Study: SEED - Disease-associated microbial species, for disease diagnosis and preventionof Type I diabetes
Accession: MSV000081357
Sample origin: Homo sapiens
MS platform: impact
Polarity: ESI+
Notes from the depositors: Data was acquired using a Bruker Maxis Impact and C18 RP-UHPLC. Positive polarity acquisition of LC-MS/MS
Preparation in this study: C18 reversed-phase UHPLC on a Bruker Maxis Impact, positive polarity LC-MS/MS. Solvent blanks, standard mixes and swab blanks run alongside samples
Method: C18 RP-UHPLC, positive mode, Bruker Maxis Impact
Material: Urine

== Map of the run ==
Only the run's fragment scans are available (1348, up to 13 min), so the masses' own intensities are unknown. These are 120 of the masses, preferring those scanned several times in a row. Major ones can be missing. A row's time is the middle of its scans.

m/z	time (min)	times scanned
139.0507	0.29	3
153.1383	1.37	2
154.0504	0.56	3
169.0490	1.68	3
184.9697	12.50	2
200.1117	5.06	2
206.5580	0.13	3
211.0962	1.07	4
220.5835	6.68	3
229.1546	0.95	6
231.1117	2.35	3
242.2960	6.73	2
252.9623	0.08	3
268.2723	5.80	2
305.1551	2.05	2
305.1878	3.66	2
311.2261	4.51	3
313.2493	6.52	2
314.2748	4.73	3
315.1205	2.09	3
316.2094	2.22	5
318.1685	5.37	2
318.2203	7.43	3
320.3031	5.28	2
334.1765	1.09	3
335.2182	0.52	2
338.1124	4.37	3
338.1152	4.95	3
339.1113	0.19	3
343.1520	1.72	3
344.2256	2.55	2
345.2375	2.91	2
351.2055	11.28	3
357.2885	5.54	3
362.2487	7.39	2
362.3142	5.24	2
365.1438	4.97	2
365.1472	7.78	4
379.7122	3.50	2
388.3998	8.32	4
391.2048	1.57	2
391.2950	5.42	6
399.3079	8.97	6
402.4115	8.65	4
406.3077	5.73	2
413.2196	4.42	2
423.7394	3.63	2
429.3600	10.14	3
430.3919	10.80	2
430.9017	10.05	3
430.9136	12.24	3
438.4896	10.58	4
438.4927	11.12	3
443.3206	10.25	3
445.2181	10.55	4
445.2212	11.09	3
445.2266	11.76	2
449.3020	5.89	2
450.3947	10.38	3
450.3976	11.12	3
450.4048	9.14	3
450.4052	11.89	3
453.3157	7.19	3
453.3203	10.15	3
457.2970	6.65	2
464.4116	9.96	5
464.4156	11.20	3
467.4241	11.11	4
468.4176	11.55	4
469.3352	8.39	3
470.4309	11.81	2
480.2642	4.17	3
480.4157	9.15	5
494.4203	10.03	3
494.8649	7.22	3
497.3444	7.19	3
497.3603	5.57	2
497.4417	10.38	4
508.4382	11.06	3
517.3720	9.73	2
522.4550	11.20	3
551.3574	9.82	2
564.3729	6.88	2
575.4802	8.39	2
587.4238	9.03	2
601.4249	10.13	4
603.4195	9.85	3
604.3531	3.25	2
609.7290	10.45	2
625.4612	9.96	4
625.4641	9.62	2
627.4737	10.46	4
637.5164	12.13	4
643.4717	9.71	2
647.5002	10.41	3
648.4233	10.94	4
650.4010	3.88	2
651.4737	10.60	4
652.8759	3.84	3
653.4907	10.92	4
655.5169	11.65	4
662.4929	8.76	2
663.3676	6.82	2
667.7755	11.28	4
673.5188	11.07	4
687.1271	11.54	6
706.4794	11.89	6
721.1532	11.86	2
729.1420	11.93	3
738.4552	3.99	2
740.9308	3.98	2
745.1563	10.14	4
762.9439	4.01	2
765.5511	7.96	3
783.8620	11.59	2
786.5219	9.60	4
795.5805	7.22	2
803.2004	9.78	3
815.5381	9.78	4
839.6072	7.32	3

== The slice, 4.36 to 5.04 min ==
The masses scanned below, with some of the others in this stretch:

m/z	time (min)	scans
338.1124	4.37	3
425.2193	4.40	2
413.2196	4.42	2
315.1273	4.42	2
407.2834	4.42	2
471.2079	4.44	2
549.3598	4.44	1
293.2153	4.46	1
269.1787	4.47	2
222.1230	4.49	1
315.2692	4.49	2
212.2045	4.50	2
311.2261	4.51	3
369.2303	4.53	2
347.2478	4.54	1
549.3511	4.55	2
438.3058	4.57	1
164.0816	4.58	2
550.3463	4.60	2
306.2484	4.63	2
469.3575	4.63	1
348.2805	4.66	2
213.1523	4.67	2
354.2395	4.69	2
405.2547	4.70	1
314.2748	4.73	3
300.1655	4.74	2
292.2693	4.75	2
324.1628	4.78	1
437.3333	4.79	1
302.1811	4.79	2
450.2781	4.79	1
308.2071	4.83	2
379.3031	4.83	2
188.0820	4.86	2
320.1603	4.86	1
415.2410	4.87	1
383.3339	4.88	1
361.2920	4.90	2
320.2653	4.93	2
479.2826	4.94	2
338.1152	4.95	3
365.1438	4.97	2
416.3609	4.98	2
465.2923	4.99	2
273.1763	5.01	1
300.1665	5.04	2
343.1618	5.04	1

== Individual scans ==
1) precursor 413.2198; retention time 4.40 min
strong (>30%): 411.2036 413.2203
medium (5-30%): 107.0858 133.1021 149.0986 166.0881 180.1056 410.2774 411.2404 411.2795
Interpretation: Unknown.

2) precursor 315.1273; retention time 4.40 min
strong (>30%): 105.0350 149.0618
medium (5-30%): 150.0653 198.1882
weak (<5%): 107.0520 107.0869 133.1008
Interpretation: Ion formula probably C18H19O5+. Some main peaks are unassigned, so the spectrum may be mixed.

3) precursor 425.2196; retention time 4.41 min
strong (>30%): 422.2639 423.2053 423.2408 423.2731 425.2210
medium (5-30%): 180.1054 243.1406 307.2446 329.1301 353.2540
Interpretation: Unassigned.

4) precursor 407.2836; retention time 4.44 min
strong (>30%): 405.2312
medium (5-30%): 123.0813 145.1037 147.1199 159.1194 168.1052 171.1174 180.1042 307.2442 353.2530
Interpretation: Ion formula probably C24H39O5+.

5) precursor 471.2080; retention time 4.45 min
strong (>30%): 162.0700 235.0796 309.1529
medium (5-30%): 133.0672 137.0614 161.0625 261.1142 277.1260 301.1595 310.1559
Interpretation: Ion formula probably C26H31O8+.

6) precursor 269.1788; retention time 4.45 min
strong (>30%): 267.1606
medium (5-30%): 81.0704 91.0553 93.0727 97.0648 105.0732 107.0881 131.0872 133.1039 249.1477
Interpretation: Fragments with one fitting formula: 81.0704 C6H9+.

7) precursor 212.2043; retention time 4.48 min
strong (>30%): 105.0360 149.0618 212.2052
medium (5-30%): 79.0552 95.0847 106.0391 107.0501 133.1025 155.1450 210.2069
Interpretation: Not annotated.

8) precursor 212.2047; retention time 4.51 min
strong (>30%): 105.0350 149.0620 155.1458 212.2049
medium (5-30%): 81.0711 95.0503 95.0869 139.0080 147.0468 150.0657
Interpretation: Fragments with one fitting formula: 95.0869 C7H11+.

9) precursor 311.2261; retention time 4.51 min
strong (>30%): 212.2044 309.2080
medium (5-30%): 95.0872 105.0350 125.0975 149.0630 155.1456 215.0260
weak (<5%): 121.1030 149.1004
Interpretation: Ion formula probably C18H31O4+. A better scan would help confirm this. Some main peaks are unassigned, so the spectrum may be mixed.

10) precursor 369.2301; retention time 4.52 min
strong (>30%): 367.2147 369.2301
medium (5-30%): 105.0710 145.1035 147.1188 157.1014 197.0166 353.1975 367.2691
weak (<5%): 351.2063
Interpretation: Ion formula probably C20H33O6+. Another ion of the same compound would help confirm this.

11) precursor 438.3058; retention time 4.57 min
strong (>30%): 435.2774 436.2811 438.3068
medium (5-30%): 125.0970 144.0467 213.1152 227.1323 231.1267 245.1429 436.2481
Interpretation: Unknown.

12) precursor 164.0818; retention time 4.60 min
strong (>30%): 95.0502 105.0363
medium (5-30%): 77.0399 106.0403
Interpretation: Ion formula probably C8H10N3O+. Some main peaks are unassigned, so the spectrum may be mixed.

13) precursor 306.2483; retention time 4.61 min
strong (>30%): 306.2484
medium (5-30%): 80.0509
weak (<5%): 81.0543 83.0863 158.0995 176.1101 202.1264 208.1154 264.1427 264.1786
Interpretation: Fragments with one fitting formula: 83.0863 C6H11+, 80.0509 C5H6N+.

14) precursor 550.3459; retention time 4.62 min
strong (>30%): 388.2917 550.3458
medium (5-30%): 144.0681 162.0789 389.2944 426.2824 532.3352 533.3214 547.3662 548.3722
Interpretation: Candidate ion formulas, none certain: C29H48N3O7+, score 0.13. Mass differences fit NH3 to 533.3214, C6H10O5 to 388.2917.

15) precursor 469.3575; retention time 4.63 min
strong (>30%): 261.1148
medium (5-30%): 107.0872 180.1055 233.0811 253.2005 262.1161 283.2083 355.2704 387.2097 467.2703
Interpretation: Fragments with one fitting formula: 107.0872 C8H11+.

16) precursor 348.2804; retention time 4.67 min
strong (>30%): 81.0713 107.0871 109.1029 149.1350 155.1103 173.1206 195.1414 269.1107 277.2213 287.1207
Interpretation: Fragments with one fitting formula: 109.1029 C8H13+, 107.0871 C8H11+, 81.0713 C6H9+.

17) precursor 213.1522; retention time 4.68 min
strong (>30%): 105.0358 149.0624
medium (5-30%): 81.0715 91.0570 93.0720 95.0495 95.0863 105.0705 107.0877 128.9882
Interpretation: Fragments with one fitting formula: 81.0715 C6H9+.

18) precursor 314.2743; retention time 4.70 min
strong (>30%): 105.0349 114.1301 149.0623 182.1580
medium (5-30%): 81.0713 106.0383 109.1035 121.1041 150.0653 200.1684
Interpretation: Fragments with one fitting formula: 81.0713 C6H9+.

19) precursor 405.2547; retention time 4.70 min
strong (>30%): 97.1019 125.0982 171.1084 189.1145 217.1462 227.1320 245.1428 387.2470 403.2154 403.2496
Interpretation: Fragments with one fitting formula: 97.1019 C7H13+.

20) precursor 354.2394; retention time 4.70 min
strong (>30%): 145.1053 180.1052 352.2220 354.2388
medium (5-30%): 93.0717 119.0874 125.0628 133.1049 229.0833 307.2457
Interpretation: Fragments with one fitting formula: 93.0717 C7H9+.

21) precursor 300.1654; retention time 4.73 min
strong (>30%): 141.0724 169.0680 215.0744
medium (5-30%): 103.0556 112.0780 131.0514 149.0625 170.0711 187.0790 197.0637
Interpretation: Candidate ion formulas, none certain: C15H26NO3S+, score 0.12.

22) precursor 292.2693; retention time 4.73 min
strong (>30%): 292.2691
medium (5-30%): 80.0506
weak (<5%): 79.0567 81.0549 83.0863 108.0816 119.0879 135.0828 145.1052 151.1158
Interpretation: Fragments with one fitting formula: 83.0863 C6H11+, 80.0506 C5H6N+.

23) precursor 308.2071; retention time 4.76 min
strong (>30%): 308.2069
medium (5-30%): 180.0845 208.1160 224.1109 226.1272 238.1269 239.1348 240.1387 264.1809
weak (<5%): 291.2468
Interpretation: Candidate ion formulas, none certain: C14H30NO6+, score 0.35; C18H30NOS+, score 0.26.

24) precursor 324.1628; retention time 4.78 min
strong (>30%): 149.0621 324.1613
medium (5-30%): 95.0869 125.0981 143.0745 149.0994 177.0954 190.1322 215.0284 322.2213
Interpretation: Fragments with one fitting formula: 95.0869 C7H11+.

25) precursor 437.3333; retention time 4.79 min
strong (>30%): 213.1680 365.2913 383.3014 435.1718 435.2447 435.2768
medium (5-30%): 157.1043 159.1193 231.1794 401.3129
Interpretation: Mass differences fit 2 H2O to 401.3129, 3 H2O to 383.3014.

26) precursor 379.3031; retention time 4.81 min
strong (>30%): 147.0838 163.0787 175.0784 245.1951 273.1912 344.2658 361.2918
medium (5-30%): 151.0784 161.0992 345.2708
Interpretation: Mass differences fit H2O to 361.2918, H2O + NH3 to 344.2658.

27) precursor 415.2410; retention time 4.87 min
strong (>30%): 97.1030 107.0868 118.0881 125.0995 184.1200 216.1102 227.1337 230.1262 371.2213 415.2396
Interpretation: Fragments with one fitting formula: 118.0881 C5H12NO2+, 107.0868 C8H11+, 97.1030 C7H13+.

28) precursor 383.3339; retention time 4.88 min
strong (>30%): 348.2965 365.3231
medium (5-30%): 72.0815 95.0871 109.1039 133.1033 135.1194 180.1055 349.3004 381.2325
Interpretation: Ion formula probably C27H43O+. The call may need more than this one scan.

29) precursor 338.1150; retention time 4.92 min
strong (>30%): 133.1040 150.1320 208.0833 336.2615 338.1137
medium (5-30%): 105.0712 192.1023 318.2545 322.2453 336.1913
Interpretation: Unknown.

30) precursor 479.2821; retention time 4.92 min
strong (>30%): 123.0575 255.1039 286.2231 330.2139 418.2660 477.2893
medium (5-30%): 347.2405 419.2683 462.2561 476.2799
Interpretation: Mass differences fit NH3 to 462.2561, C5H8O4 to 347.2405.

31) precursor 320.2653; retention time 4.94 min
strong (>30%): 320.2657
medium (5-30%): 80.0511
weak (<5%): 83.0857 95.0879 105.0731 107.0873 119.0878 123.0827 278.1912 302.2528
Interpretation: Fragments with one fitting formula: 107.0873 C8H11+, 83.0857 C6H11+, 80.0511 C5H6N+.

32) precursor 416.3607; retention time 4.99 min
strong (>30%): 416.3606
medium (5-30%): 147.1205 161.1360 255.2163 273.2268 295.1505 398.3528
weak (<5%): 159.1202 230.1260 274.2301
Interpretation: Mass differences fit H2O to 398.3528.

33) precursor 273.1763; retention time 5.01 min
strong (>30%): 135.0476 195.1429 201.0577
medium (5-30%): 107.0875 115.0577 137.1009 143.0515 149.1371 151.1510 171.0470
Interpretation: Unknown.

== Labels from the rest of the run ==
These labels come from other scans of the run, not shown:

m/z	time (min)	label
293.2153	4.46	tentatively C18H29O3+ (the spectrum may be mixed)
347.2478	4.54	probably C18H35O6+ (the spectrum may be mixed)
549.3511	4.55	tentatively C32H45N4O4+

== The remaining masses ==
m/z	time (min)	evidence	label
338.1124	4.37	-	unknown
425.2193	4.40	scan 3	unknown
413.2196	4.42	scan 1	unknown
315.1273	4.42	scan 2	tentatively C18H19O5+ (the spectrum may be mixed)
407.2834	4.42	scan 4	tentatively C24H39O5+
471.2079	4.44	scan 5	tentatively C26H31O8+
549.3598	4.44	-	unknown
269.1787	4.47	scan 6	unknown
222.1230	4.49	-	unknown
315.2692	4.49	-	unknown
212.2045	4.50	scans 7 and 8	unknown
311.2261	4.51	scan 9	tentatively C18H31O4+ (the spectrum may be mixed)
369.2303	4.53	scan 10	tentatively C20H33O6+
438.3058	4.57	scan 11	unknown
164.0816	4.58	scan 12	tentatively C8H10N3O+ (the spectrum may be mixed)
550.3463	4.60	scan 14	unknown
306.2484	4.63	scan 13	unknown
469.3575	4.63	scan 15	unknown
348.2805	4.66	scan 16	unknown
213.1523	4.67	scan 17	unknown
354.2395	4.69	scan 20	unknown
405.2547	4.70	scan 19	unknown
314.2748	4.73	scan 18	unknown
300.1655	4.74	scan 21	unknown
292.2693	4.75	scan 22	unknown
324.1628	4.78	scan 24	unknown
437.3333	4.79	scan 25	unknown
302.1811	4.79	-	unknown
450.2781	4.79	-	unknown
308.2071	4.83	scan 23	unknown
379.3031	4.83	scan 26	unknown
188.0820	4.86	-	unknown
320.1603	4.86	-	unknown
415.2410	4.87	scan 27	unknown
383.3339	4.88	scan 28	tentatively C27H43O+
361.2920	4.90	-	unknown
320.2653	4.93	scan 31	unknown
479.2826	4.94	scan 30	unknown
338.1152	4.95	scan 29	unknown
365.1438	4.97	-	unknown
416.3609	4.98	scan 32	unknown
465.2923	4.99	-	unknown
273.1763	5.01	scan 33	unknown
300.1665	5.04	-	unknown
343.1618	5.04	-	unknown